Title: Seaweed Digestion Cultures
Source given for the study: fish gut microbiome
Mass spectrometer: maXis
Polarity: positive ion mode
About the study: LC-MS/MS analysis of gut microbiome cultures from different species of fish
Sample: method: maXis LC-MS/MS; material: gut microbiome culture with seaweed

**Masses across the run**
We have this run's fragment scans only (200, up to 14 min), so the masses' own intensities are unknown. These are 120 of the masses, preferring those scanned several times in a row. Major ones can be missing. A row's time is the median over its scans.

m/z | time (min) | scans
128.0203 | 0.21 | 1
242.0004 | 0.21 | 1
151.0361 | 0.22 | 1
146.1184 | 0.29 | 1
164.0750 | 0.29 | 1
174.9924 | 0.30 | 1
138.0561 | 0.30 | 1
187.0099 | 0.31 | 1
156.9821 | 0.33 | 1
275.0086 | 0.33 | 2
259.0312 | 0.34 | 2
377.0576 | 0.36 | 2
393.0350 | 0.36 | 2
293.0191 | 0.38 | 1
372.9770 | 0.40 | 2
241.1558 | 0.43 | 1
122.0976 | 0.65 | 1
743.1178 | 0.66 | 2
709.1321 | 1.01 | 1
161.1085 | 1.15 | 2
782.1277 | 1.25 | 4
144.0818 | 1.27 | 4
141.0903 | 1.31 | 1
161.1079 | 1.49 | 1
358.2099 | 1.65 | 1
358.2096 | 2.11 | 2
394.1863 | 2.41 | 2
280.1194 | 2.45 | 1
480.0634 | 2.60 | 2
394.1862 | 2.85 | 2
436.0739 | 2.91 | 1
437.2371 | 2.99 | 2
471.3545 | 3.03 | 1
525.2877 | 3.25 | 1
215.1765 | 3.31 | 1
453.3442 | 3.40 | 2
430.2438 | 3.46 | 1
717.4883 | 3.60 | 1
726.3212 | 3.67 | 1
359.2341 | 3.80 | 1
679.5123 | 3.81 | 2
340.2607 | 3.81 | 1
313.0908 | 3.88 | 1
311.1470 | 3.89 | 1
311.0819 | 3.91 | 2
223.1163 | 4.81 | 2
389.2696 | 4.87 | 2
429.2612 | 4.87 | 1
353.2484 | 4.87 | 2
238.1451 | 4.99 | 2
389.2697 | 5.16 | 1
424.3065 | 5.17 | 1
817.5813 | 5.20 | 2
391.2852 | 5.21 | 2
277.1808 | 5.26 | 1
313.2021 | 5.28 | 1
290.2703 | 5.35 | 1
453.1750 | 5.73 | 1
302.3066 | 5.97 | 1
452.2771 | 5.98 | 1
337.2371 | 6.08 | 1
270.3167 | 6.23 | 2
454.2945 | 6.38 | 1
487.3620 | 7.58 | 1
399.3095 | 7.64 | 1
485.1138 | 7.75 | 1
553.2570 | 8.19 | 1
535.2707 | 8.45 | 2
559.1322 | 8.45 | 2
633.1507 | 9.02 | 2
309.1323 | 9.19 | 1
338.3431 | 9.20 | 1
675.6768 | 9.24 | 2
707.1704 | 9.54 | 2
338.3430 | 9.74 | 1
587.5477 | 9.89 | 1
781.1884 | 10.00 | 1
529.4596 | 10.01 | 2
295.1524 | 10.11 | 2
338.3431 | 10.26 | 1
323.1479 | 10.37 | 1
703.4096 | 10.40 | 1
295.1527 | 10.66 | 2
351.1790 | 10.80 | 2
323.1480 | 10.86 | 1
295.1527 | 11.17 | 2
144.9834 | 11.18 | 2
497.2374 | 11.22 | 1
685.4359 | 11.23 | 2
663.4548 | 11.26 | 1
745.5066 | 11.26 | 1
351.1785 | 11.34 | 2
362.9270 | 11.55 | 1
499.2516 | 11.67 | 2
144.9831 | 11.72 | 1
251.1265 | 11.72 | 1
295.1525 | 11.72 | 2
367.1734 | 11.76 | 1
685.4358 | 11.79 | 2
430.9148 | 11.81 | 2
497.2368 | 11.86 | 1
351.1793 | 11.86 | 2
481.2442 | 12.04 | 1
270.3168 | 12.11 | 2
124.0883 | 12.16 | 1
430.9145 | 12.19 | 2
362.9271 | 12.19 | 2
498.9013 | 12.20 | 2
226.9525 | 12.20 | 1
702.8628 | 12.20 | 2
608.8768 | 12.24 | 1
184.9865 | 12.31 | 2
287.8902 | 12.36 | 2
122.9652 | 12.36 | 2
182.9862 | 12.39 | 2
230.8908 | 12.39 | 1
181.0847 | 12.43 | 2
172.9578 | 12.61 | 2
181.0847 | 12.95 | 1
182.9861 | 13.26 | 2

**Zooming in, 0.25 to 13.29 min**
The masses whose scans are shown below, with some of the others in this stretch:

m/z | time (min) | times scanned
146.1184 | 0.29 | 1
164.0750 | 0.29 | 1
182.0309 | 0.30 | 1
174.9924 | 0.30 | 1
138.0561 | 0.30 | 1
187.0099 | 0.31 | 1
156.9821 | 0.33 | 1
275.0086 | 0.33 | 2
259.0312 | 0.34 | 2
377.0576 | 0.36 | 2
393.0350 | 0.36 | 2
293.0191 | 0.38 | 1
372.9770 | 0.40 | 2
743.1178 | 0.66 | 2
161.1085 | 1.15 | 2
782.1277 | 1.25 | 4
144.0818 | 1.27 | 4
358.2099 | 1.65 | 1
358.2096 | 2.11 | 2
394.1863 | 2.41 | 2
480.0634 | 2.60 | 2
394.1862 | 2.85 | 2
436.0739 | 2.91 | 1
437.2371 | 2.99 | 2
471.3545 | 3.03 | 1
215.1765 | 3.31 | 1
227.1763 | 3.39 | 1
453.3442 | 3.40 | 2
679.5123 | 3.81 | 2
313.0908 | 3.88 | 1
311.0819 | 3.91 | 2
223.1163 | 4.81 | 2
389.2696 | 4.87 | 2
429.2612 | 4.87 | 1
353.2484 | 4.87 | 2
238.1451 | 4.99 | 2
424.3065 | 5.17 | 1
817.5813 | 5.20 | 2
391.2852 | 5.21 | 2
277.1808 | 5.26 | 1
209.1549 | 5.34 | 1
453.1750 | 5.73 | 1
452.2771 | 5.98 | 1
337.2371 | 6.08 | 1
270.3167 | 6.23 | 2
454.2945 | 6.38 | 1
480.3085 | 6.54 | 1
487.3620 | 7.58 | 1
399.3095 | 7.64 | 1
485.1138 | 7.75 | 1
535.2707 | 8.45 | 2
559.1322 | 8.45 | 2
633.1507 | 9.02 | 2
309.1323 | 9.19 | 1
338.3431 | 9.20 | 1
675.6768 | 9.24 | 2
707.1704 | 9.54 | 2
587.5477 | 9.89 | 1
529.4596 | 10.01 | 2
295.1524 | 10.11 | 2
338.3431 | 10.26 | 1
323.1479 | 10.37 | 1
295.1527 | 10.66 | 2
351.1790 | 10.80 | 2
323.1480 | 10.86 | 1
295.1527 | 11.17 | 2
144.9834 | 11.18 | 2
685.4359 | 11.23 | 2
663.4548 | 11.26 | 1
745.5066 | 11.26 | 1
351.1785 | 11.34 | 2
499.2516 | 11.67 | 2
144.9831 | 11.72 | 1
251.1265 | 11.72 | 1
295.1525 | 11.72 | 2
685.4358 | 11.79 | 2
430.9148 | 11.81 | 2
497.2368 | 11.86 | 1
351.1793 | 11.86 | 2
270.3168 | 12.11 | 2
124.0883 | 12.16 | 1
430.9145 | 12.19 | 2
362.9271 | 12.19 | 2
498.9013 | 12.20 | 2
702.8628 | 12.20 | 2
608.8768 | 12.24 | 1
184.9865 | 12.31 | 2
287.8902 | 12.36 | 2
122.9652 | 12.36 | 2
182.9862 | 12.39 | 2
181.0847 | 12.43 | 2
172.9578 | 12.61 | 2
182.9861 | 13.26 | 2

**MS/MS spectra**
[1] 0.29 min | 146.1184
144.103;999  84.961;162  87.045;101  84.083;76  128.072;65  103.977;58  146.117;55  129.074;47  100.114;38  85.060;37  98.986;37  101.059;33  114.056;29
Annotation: Composition C7H16NO2+; not identified further.

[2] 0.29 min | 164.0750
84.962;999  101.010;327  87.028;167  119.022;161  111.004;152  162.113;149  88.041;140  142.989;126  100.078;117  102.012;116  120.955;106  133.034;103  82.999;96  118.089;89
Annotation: Ion formula probably C6H14NO2S+. A better scan would help confirm this. Some main peaks are unassigned, so the spectrum may be mixed.

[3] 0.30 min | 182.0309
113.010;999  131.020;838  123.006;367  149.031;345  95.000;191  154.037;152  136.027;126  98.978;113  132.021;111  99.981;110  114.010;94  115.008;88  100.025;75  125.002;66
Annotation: Losses from the precursor: CO to 154.037, CH2O2 to 136.027. No confident formula. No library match.

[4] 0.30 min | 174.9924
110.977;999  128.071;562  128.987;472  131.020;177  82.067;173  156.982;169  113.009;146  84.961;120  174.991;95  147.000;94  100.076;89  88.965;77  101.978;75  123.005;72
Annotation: Reads as inorganic or metal-containing ion. A better scan would help confirm this.

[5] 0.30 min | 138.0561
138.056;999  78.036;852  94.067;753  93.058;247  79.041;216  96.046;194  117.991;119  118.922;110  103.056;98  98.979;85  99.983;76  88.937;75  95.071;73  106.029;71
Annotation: Level 3: C7H7NO2 | [M+H]+ | Homarine or isomer | C[n+]1ccccc1C(=O)[O-]. Belongs to Pyridines and derivatives.
Assigned peaks: m/z 138.056 C7H8NO2+ (precursor); m/z 94.067 C6H8N+ (loss of CO2); m/z 78.036 C5H4N+ (loss of C2H4O2)

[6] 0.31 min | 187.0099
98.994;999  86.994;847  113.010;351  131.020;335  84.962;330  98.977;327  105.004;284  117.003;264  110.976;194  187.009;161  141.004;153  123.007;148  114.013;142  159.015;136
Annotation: Losses from the precursor: CH2O2 to 141.004, C2H2O3 to 113.010. No confident formula. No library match.

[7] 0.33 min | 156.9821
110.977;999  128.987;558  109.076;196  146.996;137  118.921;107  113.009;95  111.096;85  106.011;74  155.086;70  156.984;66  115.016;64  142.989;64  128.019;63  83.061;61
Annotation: Reads as inorganic or metal-containing ion.

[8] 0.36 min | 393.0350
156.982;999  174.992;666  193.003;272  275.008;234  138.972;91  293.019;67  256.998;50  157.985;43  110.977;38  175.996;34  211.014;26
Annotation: Tentative formulas, best first: C10H19O12P2+, score 0.27; C11H13N4O10S+, score 0.27. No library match.

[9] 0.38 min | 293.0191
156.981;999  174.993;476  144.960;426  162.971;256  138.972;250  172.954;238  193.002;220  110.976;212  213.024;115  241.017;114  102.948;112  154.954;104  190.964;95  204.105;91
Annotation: Reads as inorganic or metal-containing ion.

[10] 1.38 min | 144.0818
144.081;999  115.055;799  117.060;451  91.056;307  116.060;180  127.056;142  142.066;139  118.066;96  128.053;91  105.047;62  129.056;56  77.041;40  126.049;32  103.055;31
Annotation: Composition C10H10N+; not identified further. Likely class: Indoles and derivatives.
Assigned peaks: m/z 144.081 C10H10N+ (precursor); m/z 127.056 C10H7+ (loss of NH3); m/z 115.055 C9H7+ (loss of CH3N); m/z 91.056 C7H7+ (loss of C3H3N)

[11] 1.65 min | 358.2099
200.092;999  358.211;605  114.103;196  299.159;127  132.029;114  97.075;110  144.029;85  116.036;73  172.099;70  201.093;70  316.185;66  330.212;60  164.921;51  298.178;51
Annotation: [M+H]+ of C15H27N5O5. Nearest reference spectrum 3-[[(2S)-1-(4-carbamimidamidobutylamino)-4-methyl-1-oxopentan-2-yl]carbamoyl]oxirane-2-carboxylic acid, CC(C)CC(N=C(O)C1OC1C(=O)O)C(O)=NCCCCNC(=N)N; the fit is partial, so an isomer is as likely. Belongs to Organoheterocyclic compounds > Epoxides.
Assigned peaks: m/z 358.211 C15H28N5O5+ (precursor); m/z 172.099 C8H14NO3+; m/z 144.029 C5H6NO4+; m/z 114.103 C5H12N3+; m/z 97.075 C5H9N2+

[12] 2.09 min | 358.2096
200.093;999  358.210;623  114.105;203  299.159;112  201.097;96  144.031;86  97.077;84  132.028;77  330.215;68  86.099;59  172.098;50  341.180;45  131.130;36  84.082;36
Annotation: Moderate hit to 3-[[(2S)-1-(4-carbamimidamidobutylamino)-4-methyl-1-oxopentan-2-yl]carbamoyl]oxirane-2-carboxylic acid, C(O)(=NCCCCNC(=N)N)C(CC(C)C)N=C(O)C1OC1C(=O)O; C15H27N5O5 as [M+H]+. The formula is firmer than the structure. Belongs to Organoheterocyclic compounds / Epoxides.
Assigned peaks: m/z 358.210 C15H28N5O5+ (precursor); m/z 330.215 C14H28N5O4+ (loss of CO); m/z 200.093 C9H14NO4+; m/z 172.098 C8H14NO3+; m/z 97.077 C5H9N2+; m/z 86.099 C5H12N+

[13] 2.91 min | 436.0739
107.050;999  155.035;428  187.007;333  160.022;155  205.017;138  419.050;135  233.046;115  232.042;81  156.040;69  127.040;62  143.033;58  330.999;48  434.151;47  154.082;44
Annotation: Losses from the precursor: NH3 to 419.050. No confident formula. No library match.

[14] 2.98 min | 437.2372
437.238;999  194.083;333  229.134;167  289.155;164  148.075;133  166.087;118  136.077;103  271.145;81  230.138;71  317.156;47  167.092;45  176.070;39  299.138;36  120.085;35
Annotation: Composition C18H38NaO10+; not identified further. This ion alone may not settle the call.

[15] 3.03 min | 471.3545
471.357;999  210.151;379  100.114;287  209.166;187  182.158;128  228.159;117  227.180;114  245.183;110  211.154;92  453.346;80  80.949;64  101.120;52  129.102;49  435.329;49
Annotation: Ion C24H47N4O5+, likely [M+H]+ of C24H46N4O5; structure open.
Assigned peaks: m/z 471.357 C24H47N4O5+ (precursor); m/z 453.346 C24H45N4O4+ (loss of H2O); m/z 227.180 C17H23+; m/z 210.151 C12H20NO2+; m/z 209.166 C12H21N2O+; m/z 100.114 C6H14N+

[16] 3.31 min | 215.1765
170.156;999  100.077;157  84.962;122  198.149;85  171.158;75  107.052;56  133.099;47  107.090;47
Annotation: Losses from the precursor: CH3NO to 170.156. Tentative formulas, best first: C11H23N2O2+, score 0.82. If right, neutral C11H22N2O2, [M+H]+. Under C11H23N2O2+: assigned ions: 198.149 C11H20NO2+, 170.156 C10H20NO+, 133.099 C5H13N2O2+, 100.077 C5H10NO+. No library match.

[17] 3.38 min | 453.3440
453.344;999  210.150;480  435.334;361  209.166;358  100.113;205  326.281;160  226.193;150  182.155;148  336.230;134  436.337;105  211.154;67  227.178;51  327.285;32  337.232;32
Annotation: Composition C24H45N4O4+; not identified further. Likely class: Lactams.
Assigned peaks: m/z 453.344 C24H45N4O4+ (precursor); m/z 435.334 C24H43N4O3+ (loss of H2O); m/z 336.230 C18H30N3O3+; m/z 326.281 C18H36N3O2+; m/z 227.178 C12H23N2O2+; m/z 226.193 C12H24N3O+; m/z 210.150 C12H20NO2+; m/z 209.166 C12H21N2O+; m/z 182.155 C11H20NO+; m/z 100.113 C6H14N+

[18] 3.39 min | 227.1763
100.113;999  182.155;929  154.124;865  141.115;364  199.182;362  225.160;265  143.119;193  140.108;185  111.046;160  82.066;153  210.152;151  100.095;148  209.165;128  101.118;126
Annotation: Composition C12H23N2O2+; not identified further.
Assigned peaks: m/z 210.152 C12H20NO2+ (loss of NH3); m/z 209.165 C12H21N2O+ (loss of H2O); m/z 199.182 C11H23N2O+ (loss of CO); m/z 182.155 C11H20NO+ (loss of CH3NO); m/z 154.124 C9H16NO+ (loss of C3H7NO); m/z 143.119 C7H15N2O+ (loss of C5H8O); m/z 140.108 C8H14NO+ (loss of C4H9NO); m/z 111.046 C6H7O2+; m/z 100.113 C6H14N+; m/z 82.066 C5H8N+

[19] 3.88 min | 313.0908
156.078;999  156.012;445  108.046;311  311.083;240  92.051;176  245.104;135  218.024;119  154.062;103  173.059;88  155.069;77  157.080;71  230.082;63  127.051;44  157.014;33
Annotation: Tentative formulas, best first: C13H12F3N4O2+, score 0.32. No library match.

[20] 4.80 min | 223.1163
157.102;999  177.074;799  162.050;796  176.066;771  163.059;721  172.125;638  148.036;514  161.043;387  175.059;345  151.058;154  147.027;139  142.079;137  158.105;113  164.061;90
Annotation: Ion formula probably C13H19OS+.
Assigned peaks: m/z 177.074 C11H13S+ (loss of C2H6O); m/z 175.059 C11H11S+; m/z 163.059 C10H11S+ (loss of C3H8O); m/z 161.043 C10H9S+; m/z 157.102 C12H13+; m/z 151.058 C9H11S+ (loss of C4H8O)

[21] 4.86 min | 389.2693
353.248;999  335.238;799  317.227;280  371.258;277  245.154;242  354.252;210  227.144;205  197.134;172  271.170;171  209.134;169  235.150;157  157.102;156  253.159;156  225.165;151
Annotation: [M+H-H2O]+ of C24H38O5, probably 7-Ketodeoxycholic acid, CC(CCC(=O)O)C1CCC2C3C(=O)CC4CC(O)CCC4(C)C3CC(O)C12C. Likely class: Steroids and steroid derivatives.
Possible structures (probability): 7-Ketodeoxycholic acid, CC(CCC(=O)O)C1CCC2C3C(=O)CC4CC(O)CCC4(C)C3CC(O)C12C as [M+H-H2O]+: 0.74; 9(11),(5beta)-Cholenic acid-3alpha-ol-12-one, CC(CCC(=O)O)C1CCC2C3CCC4CC(O)CCC4(C)C3=CC(=O)C12C as [M+H]+: 0.04; something else: 0.22
Assigned peaks: m/z 371.258 C24H35O3+ (loss of H2O); m/z 353.248 C24H33O2+ (loss of 2 H2O); m/z 335.238 C24H31O+ (loss of 3 H2O); m/z 317.227 C24H29+; m/z 271.170 C18H23O2+; m/z 245.154 C16H21O2+; m/z 227.144 C16H19O+; m/z 225.165 C17H21+; m/z 209.134 C16H17+; m/z 197.134 C15H17+; m/z 157.102 C12H13+

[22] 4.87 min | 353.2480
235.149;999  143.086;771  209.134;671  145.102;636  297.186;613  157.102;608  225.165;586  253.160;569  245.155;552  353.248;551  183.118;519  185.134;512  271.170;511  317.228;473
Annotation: Composition C24H33O2+; not identified further. Likely class: Steroids and steroid derivatives.
Assigned peaks: m/z 353.248 C24H33O2+ (precursor); m/z 317.228 C24H29+ (loss of 2 H2O); m/z 297.186 C20H25O2+ (loss of C4H8); m/z 271.170 C18H23O2+ (loss of C6H10); m/z 253.160 C18H21O+; m/z 245.155 C16H21O2+; m/z 235.149 C18H19+; m/z 225.165 C17H21+; m/z 209.134 C16H17+; m/z 185.134 C14H17+; m/z 183.118 C14H15+; m/z 157.102 C12H13+; m/z 145.102 C11H13+; m/z 143.086 C11H11+

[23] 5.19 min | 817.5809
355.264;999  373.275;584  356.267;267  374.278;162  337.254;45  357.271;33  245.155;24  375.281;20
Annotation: Composition C48H81O10+; not identified further. Likely class: Steroids and steroid derivatives.
Assigned peaks: m/z 373.275 C24H37O3+; m/z 355.264 C24H35O2+; m/z 337.254 C24H33O+

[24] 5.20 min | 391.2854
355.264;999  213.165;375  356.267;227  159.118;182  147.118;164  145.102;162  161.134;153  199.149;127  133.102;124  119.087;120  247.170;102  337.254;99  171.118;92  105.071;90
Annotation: C24H40O5, seen as [M+H-H2O]+. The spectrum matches cholic acid, CC(CCC(=O)O)C1CCC2C3C(O)CC4CC(O)CCC4(C)C3CC(O)C12C (MSI level 2). The isomer CC(CCC(=O)O)C1CCC2(O)C3C(O)CC4CC(O)CCC4(C)C3CCC12C fits about as well. Belongs to Steroids and steroid derivatives.
Assigned peaks: m/z 355.264 C24H35O2+ (loss of 2 H2O); m/z 337.254 C24H33O+ (loss of 3 H2O); m/z 247.170 C16H23O2+; m/z 213.165 C16H21+; m/z 199.149 C15H19+; m/z 171.118 C13H15+; m/z 161.134 C12H17+; m/z 159.118 C12H15+; m/z 147.118 C11H15+; m/z 145.102 C11H13+; m/z 133.102 C10H13+; m/z 119.087 C9H11+; m/z 105.071 C8H9+

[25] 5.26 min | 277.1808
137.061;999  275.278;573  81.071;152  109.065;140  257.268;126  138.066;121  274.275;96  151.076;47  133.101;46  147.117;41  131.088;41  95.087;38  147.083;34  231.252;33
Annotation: Composition C17H25O3+; not identified further.
Assigned peaks: m/z 151.076 C9H11O2+; m/z 147.117 C11H15+; m/z 137.061 C8H9O2+; m/z 133.101 C10H13+; m/z 131.088 C10H11+; m/z 109.065 C7H9O+; m/z 81.071 C6H9+

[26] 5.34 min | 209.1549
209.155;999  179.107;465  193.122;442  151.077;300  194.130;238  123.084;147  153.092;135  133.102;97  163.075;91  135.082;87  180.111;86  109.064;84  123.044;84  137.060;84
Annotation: Ion C13H21O2+, likely [M+H]+ of C13H20O2; structure open. Likely class: Pyrans.
Assigned peaks: m/z 209.155 C13H21O2+ (precursor); m/z 193.122 C12H17O2+ (loss of CH4); m/z 179.107 C11H15O2+ (loss of C2H6); m/z 153.092 C9H13O2+ (loss of C4H8); m/z 151.077 C9H11O2+ (loss of C4H10); m/z 137.060 C8H9O2+ (loss of C5H12); m/z 135.082 C9H11O+ (loss of C4H10O); m/z 133.102 C10H13+ (loss of C3H8O2); m/z 123.044 C7H7O2+ (loss of C6H14)

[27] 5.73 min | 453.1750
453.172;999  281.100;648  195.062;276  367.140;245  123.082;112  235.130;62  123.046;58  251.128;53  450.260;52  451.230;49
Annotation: Ion C20H30NaO10+, likely [M+Na]+ of C20H30O10; structure open. Likely class: Carboxylic acids and derivatives.
Possible structures for C20H30O10 [M+Na]+ (probability): CC1CC(=O)OC(C)CC(=O)OC(C)CC(=O)OC(C)CC(=O)OC(C)CC(=O)O1: 0.51; CCC1OC(=O)C(CC)OC(=O)C(CC)OC(=O)C(CC)OC(=O)C(CC)OC1=O: 0.04; something else: 0.45
Assigned peaks: m/z 453.172 C20H30NaO10+ (precursor); m/z 281.100 C12H18NaO6+; m/z 123.082 C8H11O+; m/z 123.046 C7H7O2+

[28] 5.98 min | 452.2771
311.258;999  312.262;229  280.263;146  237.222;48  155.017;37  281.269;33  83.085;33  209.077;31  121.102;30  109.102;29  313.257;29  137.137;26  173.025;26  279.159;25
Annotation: Level 3: LPE 16:1 | C21H42NO7P | [M+H]+.
Assigned peaks: m/z 311.258 C19H35O3+; m/z 237.222 C16H29O+

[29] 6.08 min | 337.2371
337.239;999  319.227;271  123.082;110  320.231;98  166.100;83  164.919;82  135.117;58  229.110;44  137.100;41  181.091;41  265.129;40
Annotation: Composition C20H33O4+; not identified further.
Assigned peaks: m/z 337.239 C20H33O4+ (precursor); m/z 319.227 C20H31O3+ (loss of H2O); m/z 135.117 C10H15+; m/z 123.082 C8H11O+

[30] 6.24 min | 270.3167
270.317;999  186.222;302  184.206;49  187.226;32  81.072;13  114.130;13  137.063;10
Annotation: Composition C18H40N+; not identified further. Likely class: Organonitrogen compounds.
Assigned peaks: m/z 270.317 C18H40N+ (precursor); m/z 186.222 C12H28N+ (loss of C6H12); m/z 184.206 C12H26N+ (loss of C6H14); m/z 114.130 C7H16N+

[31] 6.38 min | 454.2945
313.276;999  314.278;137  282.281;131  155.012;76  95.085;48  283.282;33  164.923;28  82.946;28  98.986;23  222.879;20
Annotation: LPE 16:0, C21H44NO7P, [M+H]+; lysophosphatidylethanolamine by its class-specific fragments.
Assigned peaks: m/z 313.276 C19H37O3+; m/z 282.281 C18H36NO+; m/z 155.012 C3H8O5P+; m/z 95.085 C7H11+

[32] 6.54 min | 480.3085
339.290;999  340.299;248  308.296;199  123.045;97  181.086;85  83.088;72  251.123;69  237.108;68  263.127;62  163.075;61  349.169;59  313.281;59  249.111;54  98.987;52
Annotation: lysophosphatidylethanolamine; LPE 18:1; C23H46NO7P; [M+H]+.
Assigned peaks: m/z 339.290 C21H39O3+; m/z 308.296 C20H38NO+; m/z 263.127 C15H19O4+; m/z 181.086 C10H13O3+; m/z 123.045 C7H7O2+

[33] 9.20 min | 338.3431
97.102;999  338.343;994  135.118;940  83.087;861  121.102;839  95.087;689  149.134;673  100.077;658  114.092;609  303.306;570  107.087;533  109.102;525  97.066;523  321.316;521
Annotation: Composition C22H44NO+; not identified further. Likely class: Fatty Acyls.
Assigned peaks: m/z 338.343 C22H44NO+ (precursor); m/z 321.316 C22H41O+ (loss of NH3); m/z 303.306 C22H39+ (loss of H2O + NH3); m/z 149.134 C11H17+; m/z 135.118 C10H15+; m/z 121.102 C9H13+; m/z 114.092 C6H12NO+; m/z 109.102 C8H13+; m/z 107.087 C8H11+; m/z 100.077 C5H10NO+; m/z 97.102 C7H13+; m/z 97.066 C6H9O+; m/z 95.087 C7H11+; m/z 83.087 C6H11+

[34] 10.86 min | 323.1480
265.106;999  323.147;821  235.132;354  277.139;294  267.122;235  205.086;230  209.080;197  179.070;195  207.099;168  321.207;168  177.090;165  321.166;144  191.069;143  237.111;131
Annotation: Ion formula probably C15H24NaO6+. This spectrum alone may not be enough to confirm it.
Assigned peaks: m/z 323.147 C15H24NaO6+ (precursor); m/z 267.122 C12H20NaO5+ (loss of C3H4O); m/z 265.106 C12H18NaO5+ (loss of C3H6O); m/z 237.111 C11H18NaO4+ (loss of C4H6O2); m/z 235.132 C12H20NaO3+ (loss of C3H4O3); m/z 209.080 C9H14NaO4+; m/z 207.099 C10H16NaO3+; m/z 191.069 C9H12NaO3+; m/z 177.090 C9H14NaO2+

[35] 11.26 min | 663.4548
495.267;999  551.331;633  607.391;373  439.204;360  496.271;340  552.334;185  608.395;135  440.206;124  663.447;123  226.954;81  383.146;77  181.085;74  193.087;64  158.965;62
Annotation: C42H63O4P, [M+H]+: Tris(2,4-di-tert-butylphenyl)phosphate or an isomer (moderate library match). CC(C)(C)c1ccc(OP(=O)(Oc2ccc(C(C)(C)C)cc2C(C)(C)C)Oc2ccc(C(C)(C)C)cc2C(C)(C)C)c(C(C)(C)C)c1. (Organic phosphoric acids and derivatives).
Assigned peaks: m/z 607.391 C38H56O4P+ (loss of C4H8); m/z 551.331 C34H48O4P+; m/z 495.267 C30H40O4P+; m/z 439.204 C26H32O4P+; m/z 383.146 C22H24O4P+

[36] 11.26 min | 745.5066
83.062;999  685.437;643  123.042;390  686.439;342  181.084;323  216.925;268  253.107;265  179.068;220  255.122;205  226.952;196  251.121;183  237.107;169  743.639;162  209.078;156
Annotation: Losses from the precursor: C3H9N to 686.439. Low-mass fragments fit 83.062 C4H7N2+. No confident formula. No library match.

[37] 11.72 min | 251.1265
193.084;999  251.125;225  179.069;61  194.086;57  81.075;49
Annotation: Ion C12H20NaO4+, likely [M+Na]+ of C12H20O4; structure open.
Assigned peaks: m/z 251.125 C12H20NaO4+ (precursor); m/z 193.084 C9H14NaO3+ (loss of C3H6O); m/z 179.069 C8H12NaO3+ (loss of C4H8O)

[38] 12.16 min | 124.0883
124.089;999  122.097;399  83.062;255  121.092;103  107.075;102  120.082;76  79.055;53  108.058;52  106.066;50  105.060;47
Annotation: Ion formula probably C6H10N3+.

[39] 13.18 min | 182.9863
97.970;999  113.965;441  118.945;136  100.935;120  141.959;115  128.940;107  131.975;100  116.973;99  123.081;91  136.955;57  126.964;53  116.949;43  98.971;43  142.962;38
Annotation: Reads as inorganic or metal-containing ion.

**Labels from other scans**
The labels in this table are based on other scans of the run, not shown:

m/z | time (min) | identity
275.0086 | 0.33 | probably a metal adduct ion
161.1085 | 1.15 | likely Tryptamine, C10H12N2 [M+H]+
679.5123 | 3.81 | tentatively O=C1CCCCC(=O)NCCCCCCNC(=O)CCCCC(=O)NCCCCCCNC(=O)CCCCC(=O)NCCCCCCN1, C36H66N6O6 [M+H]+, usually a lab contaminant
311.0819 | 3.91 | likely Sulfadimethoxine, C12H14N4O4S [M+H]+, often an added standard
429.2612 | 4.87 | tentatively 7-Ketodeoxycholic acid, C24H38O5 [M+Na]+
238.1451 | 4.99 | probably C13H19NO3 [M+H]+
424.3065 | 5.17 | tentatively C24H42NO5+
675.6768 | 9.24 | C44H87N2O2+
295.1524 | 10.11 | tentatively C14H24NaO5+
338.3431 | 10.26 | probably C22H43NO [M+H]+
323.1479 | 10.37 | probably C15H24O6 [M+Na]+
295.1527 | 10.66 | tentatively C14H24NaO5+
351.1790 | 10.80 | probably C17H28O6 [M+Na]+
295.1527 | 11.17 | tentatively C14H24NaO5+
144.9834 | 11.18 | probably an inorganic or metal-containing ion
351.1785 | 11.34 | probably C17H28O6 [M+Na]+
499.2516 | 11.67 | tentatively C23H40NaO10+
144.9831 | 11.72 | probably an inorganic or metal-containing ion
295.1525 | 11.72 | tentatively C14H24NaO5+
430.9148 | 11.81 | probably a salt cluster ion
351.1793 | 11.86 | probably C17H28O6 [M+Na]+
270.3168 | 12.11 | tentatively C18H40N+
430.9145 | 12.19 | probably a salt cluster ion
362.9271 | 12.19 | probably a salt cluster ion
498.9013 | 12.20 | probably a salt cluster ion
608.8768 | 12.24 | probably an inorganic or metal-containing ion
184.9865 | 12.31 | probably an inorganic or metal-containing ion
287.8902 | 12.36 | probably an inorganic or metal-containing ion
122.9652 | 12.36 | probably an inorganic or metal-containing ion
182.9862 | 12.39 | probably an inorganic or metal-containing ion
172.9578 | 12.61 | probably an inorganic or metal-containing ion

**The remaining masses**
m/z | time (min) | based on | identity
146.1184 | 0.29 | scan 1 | probably C7H16NO2+
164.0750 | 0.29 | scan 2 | tentatively C6H14NO2S+ (the spectrum may be mixed)
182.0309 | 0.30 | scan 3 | unlabelled
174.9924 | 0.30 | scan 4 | probably an inorganic or metal-containing ion
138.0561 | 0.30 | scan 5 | tentatively Homarine or an isomer, C7H7NO2 [M+H]+
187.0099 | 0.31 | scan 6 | unlabelled
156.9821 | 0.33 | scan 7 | probably an inorganic or metal-containing ion
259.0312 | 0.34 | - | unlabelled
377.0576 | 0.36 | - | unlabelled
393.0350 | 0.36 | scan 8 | unlabelled
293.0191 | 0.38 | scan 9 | probably an inorganic or metal-containing ion
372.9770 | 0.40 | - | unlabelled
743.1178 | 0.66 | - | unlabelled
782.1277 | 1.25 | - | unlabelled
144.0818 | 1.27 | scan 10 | C10H10N+
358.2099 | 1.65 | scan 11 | tentatively 3-[[(2S)-1-(4-carbamimidamidobutylamino)-4-methyl-1-oxopentan-2-yl]carbamoyl]oxirane-2-carboxylic acid or an isomer, C15H27N5O5 [M+H]+, usually a lab contaminant
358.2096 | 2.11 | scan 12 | tentatively 3-[[(2S)-1-(4-carbamimidamidobutylamino)-4-methyl-1-oxopentan-2-yl]carbamoyl]oxirane-2-carboxylic acid or an isomer, C15H27N5O5 [M+H]+, usually a lab contaminant
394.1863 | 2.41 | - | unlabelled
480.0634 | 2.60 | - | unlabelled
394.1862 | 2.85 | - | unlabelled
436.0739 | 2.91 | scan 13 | unlabelled
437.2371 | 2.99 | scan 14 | probably C18H38NaO10+
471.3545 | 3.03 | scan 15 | probably C24H46N4O5 [M+H]+
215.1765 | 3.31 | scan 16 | unlabelled
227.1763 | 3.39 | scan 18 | C12H23N2O2+
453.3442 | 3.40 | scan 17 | C24H45N4O4+
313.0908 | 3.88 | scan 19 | unlabelled
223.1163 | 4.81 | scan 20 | tentatively C13H19OS+
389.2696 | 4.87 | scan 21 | likely 7-Ketodeoxycholic acid, C24H38O5 [M+H-H2O]+
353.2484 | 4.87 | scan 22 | C24H33O2+
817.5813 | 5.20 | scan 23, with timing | probably [2M+H]+ of the molecule that gives 391.2852 (putatively cholic acid or an isomer)
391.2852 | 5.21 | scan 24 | putatively cholic acid or an isomer, C24H40O5 [M+H-H2O]+
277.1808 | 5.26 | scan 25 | C17H25O3+
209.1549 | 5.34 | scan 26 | probably C13H20O2 [M+H]+
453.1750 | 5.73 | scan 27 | probably C20H30O10 [M+Na]+
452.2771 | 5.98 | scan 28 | LPE 16:1, C21H42NO7P [M+H]+
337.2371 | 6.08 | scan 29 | C20H33O4+
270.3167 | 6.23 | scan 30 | C18H40N+
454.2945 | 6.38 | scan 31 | LPE 16:0, C21H44NO7P [M+H]+
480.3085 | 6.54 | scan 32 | LPE 18:1, C23H46NO7P [M+H]+
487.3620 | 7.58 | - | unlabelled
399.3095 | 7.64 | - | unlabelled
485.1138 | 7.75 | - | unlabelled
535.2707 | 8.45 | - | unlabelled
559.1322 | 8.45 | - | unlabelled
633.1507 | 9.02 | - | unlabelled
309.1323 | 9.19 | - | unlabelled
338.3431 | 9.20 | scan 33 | C22H44NO+
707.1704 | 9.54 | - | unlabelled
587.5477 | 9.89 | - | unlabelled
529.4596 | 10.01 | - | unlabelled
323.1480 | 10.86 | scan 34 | tentatively C15H24NaO6+
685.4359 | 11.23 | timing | probably [M+Na]+ of the molecule that gives 663.4548 (tentatively Tris(2,4-di-tert-butylphenyl)phosphate or an isomer), usually a lab contaminant
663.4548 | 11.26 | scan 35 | tentatively Tris(2,4-di-tert-butylphenyl)phosphate or an isomer, C42H63O4P [M+H]+, usually a lab contaminant
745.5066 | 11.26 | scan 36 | unlabelled
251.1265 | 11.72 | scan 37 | probably C12H20O4 [M+Na]+
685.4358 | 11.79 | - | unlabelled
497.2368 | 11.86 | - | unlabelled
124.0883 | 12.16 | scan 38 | tentatively C6H10N3+
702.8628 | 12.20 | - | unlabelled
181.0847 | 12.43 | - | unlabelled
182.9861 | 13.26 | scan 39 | probably an inorganic or metal-containing ion

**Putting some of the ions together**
- At 5.21 min, 2 masses probably come from one molecule, putatively cholic acid or an isomer (C24H40O5): 391.2852 [M+H-H2O]+ and 817.5813 [2M+H]+.
- At 11.26 min, 2 masses probably come from one molecule, tentatively Tris(2,4-di-tert-butylphenyl)phosphate or an isomer (C42H63O4P), usually a lab contaminant: 663.4548 [M+H]+ and 685.4359 [M+Na]+.